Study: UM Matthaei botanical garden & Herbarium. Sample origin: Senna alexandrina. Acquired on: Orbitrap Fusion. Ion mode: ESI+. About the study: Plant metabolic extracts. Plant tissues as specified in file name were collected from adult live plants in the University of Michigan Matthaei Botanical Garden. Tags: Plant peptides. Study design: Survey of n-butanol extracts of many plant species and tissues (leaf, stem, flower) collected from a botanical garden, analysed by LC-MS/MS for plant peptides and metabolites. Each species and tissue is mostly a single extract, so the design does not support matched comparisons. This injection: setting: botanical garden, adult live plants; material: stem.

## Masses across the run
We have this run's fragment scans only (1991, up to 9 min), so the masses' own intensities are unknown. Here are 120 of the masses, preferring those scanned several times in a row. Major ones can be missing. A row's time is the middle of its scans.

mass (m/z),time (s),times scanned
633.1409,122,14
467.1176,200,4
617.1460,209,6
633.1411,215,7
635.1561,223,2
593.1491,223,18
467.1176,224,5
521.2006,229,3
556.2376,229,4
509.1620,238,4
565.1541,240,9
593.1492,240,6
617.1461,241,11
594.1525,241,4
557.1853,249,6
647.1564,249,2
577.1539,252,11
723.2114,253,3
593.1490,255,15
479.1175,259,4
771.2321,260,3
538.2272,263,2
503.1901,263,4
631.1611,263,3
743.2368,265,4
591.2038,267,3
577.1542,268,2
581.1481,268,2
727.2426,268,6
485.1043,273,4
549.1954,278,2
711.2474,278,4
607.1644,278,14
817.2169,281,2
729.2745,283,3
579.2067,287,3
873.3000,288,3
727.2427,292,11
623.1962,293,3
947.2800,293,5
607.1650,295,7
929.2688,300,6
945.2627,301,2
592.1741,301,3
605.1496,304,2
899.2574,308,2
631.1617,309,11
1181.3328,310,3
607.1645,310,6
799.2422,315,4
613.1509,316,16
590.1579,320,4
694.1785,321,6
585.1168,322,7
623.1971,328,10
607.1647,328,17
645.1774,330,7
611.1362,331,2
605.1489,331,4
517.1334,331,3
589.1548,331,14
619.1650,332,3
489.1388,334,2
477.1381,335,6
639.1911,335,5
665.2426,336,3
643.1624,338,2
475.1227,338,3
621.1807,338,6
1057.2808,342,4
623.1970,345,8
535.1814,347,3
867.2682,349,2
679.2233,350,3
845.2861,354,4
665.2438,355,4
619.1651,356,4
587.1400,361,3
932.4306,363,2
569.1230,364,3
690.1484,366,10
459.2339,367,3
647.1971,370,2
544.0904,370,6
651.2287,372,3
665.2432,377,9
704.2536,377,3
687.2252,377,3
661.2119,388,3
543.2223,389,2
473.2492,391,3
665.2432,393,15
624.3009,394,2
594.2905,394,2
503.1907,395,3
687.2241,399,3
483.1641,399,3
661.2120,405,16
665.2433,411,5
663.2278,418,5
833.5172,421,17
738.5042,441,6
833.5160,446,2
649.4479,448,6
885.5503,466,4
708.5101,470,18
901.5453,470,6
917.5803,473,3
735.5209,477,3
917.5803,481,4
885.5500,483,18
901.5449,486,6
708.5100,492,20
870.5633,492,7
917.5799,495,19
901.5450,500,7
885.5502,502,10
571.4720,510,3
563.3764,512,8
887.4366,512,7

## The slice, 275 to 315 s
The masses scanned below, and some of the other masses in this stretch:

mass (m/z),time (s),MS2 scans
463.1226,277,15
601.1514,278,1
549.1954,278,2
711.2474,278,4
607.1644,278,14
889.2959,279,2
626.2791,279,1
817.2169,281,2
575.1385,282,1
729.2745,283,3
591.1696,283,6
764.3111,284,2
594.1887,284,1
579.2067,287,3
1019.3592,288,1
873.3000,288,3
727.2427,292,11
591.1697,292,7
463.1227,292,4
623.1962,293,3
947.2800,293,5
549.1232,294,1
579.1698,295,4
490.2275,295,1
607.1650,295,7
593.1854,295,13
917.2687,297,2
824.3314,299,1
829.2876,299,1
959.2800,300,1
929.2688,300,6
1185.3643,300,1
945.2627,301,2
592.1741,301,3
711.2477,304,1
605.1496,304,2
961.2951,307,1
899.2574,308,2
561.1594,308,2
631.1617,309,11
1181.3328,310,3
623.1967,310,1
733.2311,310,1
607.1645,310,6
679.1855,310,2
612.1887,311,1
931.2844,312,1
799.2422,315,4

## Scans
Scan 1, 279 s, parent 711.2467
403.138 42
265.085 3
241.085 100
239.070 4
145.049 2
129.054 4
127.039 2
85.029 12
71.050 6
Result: C33H43O17+; most likely C33H42O17 as [M+H]+. No structure assigned. Estimated probability 0.94.
Annotated peaks: 71.050 = C4H7O+; 85.029 = C4H5O2+; 129.054 = C6H9O3+; 241.085 = C15H13O3+

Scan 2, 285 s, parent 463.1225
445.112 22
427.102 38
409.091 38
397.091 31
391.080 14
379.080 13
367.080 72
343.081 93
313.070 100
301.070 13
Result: The ion is C22H23O11+.

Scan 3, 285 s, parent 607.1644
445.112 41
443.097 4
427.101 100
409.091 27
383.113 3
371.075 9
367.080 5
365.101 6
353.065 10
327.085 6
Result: C28H31O15+; most likely C28H30O15 as [M+H]+. No structure assigned.

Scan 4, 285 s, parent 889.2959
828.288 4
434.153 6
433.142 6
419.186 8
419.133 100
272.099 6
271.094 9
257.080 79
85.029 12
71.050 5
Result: C39H53O23+; most likely C39H52O23 as [M+H]+. No structure assigned. Estimated probability 0.89.
Annotated peaks: 71.050 = C4H7O+; 85.029 = C4H5O2+; 257.080 = C15H13O4+; 419.133 = C21H23O9+; 419.186 = C26H27O5+

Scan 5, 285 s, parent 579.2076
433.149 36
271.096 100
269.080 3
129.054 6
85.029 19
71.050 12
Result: C28H35O13+; most likely C28H34O13 as [M+H]+. No structure assigned.

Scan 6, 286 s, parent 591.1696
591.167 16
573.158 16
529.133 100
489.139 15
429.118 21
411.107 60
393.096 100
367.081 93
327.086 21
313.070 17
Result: C28H31O14+; most likely C28H30O14 as [M+H]+. No structure assigned. Estimated probability 0.80.
Annotated peaks: 327.086 = C18H15O6+; 367.081 = C20H15O7+; 411.107 = C22H19O8+; 429.118 = C22H21O9+; 489.139 = C24H25O11+; 529.133 = C26H25O12+; 591.167 = C28H31O14+ precursor

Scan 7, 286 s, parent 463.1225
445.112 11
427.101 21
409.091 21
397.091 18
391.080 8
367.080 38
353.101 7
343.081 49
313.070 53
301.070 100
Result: The ion is C22H23O11+.

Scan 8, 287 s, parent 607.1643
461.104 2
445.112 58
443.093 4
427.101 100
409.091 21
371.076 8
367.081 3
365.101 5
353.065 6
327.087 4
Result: C28H31O15+; most likely C28H30O15 as [M+H]+. No structure assigned.

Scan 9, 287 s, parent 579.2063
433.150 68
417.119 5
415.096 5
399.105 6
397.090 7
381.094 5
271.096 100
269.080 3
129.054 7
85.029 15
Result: C28H35O13+; most likely C28H34O13 as [M+H]+. No structure assigned. Estimated probability 0.77.
Annotated peaks: 85.029 = C4H5O2+; 129.054 = C6H9O3+; 271.096 = C16H15O4+; 417.119 = C21H21O9+; 433.150 = C22H25O9+

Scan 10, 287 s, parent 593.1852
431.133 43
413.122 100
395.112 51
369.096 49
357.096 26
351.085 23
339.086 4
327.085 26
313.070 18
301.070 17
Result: The ion is C28H33O14+.

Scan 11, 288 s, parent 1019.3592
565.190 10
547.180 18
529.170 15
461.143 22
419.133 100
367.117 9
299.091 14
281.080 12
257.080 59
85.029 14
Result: Small ions: 85.029 C4H5O2+. No confident formula. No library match.

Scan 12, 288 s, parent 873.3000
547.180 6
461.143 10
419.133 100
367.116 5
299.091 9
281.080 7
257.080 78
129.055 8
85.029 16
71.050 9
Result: C39H53O22+; most likely C39H52O22 as [M+H]+. No structure assigned.

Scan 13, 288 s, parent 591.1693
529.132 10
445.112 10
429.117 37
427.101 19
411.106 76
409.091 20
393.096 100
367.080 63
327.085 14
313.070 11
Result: The ion is C28H31O14+.

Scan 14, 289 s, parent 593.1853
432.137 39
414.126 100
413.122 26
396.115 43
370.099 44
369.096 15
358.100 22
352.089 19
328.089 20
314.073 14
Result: The ion is C28H33O14+. A better scan would help confirm this. Much of the strong signal is not assigned to this ion.

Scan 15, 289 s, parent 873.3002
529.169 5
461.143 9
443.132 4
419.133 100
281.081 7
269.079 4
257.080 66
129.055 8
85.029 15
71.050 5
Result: C39H53O22+; most likely C39H52O22 as [M+H]+. No structure assigned.

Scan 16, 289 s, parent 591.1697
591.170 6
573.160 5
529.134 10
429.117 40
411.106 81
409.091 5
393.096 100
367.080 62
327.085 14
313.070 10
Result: The ion is C28H31O14+.

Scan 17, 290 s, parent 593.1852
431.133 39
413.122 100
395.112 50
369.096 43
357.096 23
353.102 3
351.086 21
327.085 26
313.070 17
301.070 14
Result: C28H33O14+; most likely C28H32O14 as [M+H]+. No structure assigned. Estimated probability 1.00.
Structure candidates for C28H32O14 [M+H]+, most likely first: 18% COc1cc(-c2cc(=O)c3c(O)c(C4CC(O)C(O)C(C)O4)c(OC4OC(CO)C(O)C(O)C4O)cc3o2)ccc1O; 5% Torosaflavone B 3'-O-glucopyranoside, COc1ccc(-c2cc(=O)c3c(O)c(C4CC(O)C(O)C(C)O4)c(O)cc3o2)cc1OC1OC(CO)C(O)C(O)C1O; 77% something else
Annotated peaks: 301.070 = C16H13O6+; 369.096 = C20H17O7+; 395.112 = C22H19O7+; 413.122 = C22H21O8+; 431.133 = C22H23O9+

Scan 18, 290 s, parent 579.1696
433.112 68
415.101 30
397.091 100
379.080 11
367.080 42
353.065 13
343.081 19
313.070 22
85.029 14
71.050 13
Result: The ion is C27H31O14+.

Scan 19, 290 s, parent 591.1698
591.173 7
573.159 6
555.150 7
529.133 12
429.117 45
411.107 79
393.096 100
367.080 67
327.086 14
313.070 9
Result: The ion is C28H31O14+.

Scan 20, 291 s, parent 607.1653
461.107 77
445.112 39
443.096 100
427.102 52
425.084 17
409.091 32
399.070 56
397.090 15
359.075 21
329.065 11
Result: C28H31O15+; most likely C28H30O15 as [M+H]+. No structure assigned.

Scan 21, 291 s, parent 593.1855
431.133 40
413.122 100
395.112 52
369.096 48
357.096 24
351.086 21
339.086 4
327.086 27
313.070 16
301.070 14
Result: The ion is C28H33O14+.

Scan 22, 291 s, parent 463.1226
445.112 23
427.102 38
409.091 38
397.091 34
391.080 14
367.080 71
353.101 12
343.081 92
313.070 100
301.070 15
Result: The ion is C22H23O11+.

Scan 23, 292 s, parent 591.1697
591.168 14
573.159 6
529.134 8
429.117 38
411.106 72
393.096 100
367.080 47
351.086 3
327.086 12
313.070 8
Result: The ion is C28H31O14+.

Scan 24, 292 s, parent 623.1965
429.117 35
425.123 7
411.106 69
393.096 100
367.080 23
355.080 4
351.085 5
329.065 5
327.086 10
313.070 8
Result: C29H35O15+; most likely C29H34O15 as [M+H]+. No structure assigned.

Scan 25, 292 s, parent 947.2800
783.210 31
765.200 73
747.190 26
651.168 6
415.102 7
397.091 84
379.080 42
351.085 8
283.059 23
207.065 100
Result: C44H51O23+; most likely C44H50O23 as [M+H]+. No structure assigned.

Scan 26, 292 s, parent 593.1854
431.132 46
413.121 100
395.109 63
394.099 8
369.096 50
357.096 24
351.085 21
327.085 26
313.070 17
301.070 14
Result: The ion is C28H33O14+.

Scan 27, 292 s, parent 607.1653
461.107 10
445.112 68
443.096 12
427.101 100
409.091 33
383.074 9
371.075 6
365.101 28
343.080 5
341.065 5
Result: C28H31O15+; most likely C28H30O15 as [M+H]+. No structure assigned.

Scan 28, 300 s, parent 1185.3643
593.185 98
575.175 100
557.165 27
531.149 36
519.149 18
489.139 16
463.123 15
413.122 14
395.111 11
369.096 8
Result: The ion is C56H65O28+. Another ion of the same compound would help confirm this. Much of the strong signal is not assigned to this ion.

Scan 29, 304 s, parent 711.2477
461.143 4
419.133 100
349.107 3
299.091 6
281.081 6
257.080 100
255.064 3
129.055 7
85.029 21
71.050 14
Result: C33H43O17+; most likely C33H42O17 as [M+H]+. No structure assigned. Estimated probability 0.98.
Structure candidates for C33H42O17 [M+H]+, most likely first: 18% CC1OC(OCC2OC(Oc3cc(O)c4c(c3)OC(c3ccccc3)CC4=O)C(OC3OC(C)C(O)C(O)C3O)C(O)C2O)C(O)C(O)C1O; 82% something else
Annotated peaks: 71.050 = C4H7O+; 85.029 = C4H5O2+; 129.055 = C6H9O3+; 257.080 = C15H13O4+; 281.081 = C17H13O4+; 419.133 = C21H23O9+

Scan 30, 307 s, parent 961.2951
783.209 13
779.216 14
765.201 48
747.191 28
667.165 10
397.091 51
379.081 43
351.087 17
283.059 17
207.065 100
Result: Ion formula probably C45H53O23+. Estimated probability 0.59.
Annotated peaks: 207.065 = C11H11O4+; 283.059 = C16H11O5+; 351.087 = C20H15O6+; 379.081 = C21H15O7+; 397.091 = C21H17O8+; 667.165 = C33H31O15+

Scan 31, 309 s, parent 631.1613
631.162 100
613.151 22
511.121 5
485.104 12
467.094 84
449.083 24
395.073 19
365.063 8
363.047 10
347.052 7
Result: [M+Na]+ of C28H32O15; a weak lead is COc1cc(-c2cc(=O)c3c(O)c(C4OC(CO)C(O)C(O)C4OC4OC(C)C(O)C(O)C4O)c(O)cc3o2)ccc1O or something close to it. Estimated probability 0.51.
Annotated peaks: 347.052 = C18H12NaO6+; 363.047 = C18H12NaO7+; 365.063 = C18H14NaO7+; 395.073 = C19H16NaO8+; 449.083 = C22H18NaO9+; 467.094 = C22H20NaO10+; 511.121 = C24H24NaO11+; 631.162 = C28H32NaO15+ precursor

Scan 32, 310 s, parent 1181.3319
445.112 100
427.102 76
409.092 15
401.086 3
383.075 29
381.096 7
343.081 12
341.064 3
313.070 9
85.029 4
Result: The ion is C56H61O28+.

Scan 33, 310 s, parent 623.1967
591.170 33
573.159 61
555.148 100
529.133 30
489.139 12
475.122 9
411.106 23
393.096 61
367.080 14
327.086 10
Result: The ion is C29H35O15+. A better scan would help confirm this.

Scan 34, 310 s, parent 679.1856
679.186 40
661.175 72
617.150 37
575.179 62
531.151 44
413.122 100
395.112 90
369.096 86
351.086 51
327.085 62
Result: The ion is C31H35O17+.

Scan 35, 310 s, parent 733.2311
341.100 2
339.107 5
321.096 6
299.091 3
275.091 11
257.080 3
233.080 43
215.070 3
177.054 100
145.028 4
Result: Tentative formulas, best first: C34H38N4NaO13+, score 0.09. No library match.

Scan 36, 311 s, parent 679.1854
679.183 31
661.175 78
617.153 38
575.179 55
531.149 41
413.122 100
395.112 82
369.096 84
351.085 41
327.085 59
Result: C31H35O17+; most likely C31H34O17 as [M+H]+. No structure assigned. Estimated probability 0.99.
Annotated peaks: 369.096 = C20H17O7+; 395.112 = C22H19O7+; 413.122 = C22H21O8+; 531.149 = C26H27O12+; 661.175 = C31H33O16+; 679.183 = C31H35O17+ precursor

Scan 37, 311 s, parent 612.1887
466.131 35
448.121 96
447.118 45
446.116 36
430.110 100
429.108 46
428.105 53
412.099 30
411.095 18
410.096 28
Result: No confident formula. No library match.

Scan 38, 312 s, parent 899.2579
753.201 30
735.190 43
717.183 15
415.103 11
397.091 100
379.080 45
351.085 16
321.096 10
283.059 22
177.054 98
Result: Mass differences fit C6H10O4 to 753.201. No confident formula. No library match.

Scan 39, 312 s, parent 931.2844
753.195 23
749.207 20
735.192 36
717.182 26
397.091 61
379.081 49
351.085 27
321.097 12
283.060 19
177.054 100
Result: C44H51O22+; most likely C44H50O22 as [M+H]+. No structure assigned. Estimated probability 0.87.
Annotated peaks: 177.054 = C10H9O3+; 283.060 = C16H11O5+; 321.097 = C16H17O7+; 379.081 = C21H15O7+; 397.091 = C21H17O8+; 735.192 = C37H35O16+; 749.207 = C38H37O16+

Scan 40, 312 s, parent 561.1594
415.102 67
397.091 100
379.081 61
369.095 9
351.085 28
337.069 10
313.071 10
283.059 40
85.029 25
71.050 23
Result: The ion is C27H29O13+. Estimated probability 1.00.
Annotated peaks: 71.050 = C4H7O+; 85.029 = C4H5O2+; 283.059 = C16H11O5+; 313.071 = C17H13O6+; 379.081 = C21H15O7+; 415.102 = C21H19O9+

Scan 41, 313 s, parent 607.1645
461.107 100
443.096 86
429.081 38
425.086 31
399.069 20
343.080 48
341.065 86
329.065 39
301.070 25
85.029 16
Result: C28H31O15+; most likely C28H30O15 as [M+H]+. No structure assigned. Estimated probability 0.97.
Annotated peaks: 85.029 = C4H5O2+; 301.070 = C16H13O6+; 341.065 = C18H13O7+; 425.086 = C22H17O9+; 429.081 = C21H17O10+; 461.107 = C22H21O11+

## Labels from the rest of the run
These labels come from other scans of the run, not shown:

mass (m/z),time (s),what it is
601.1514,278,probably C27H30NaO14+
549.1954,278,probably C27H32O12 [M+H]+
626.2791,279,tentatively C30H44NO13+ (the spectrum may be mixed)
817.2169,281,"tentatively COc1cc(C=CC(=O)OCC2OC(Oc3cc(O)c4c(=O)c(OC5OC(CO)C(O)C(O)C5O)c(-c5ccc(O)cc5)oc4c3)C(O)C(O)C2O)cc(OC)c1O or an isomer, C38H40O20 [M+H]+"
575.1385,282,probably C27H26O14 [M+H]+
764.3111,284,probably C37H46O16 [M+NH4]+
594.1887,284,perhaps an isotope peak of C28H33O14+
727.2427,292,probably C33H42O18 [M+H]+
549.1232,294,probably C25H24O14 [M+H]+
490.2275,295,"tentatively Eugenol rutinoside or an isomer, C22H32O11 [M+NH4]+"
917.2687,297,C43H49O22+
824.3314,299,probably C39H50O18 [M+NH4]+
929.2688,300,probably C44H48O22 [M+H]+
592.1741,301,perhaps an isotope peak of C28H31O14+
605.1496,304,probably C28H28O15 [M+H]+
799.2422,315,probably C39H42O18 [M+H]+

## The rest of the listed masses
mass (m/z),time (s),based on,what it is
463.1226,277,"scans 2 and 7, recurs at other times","probably C22H23O11+ (perhaps background, or a peak's tail)"
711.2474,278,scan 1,probably C33H42O17 [M+H]+
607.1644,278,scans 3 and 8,probably C28H30O15 [M+H]+
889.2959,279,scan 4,probably C39H52O23 [M+H]+
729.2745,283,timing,probably [M+H-H2O]+ of the molecule that gives 764.3111 (C37H46O16)
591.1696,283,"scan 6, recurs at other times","probably C28H30O14 [M+H]+ (perhaps background, or a peak's tail)"
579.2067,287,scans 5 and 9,probably C28H34O13 [M+H]+
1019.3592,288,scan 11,no label
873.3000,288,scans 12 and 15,probably C39H52O22 [M+H]+
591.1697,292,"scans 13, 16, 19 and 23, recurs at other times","probably C28H31O14+ (perhaps background, or a peak's tail)"
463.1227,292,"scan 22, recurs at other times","probably C22H23O11+ (perhaps background, or a peak's tail)"
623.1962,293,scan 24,probably C29H34O15 [M+H]+
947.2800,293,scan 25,probably C44H50O23 [M+H]+
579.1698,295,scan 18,probably C27H31O14+
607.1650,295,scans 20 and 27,probably C28H30O15 [M+H]+
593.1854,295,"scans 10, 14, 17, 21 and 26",probably C28H32O14 [M+H]+
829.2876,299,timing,probably [M+Na]+ of the molecule that gives 824.3314 (C39H50O18)
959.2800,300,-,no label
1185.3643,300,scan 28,probably C56H65O28+ (the spectrum may be mixed)
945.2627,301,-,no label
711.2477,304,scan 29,probably C33H42O17 [M+H]+
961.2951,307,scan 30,tentatively C45H53O23+
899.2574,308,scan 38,no label
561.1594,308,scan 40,C27H29O13+
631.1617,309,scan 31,"tentatively COc1cc(-c2cc(=O)c3c(O)c(C4OC(CO)C(O)C(O)C4OC4OC(C)C(O)C(O)C4O)c(O)cc3o2)ccc1O or an isomer, C28H32O15 [M+Na]+"
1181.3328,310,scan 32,probably C56H61O28+
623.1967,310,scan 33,probably C29H35O15+
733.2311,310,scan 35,no label
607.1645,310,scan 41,probably C28H30O15 [M+H]+
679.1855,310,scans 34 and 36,probably C31H34O17 [M+H]+
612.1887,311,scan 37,no label
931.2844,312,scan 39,probably C44H50O22 [M+H]+

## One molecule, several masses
- At 284 s, 2 masses probably come from one molecule, C37H46O16: 764.3111 [M+NH4]+ and 729.2745 [M+H-H2O]+.
- At 299 s, 2 masses probably come from one molecule, C39H50O18: 824.3314 [M+NH4]+ and 829.2876 [M+Na]+.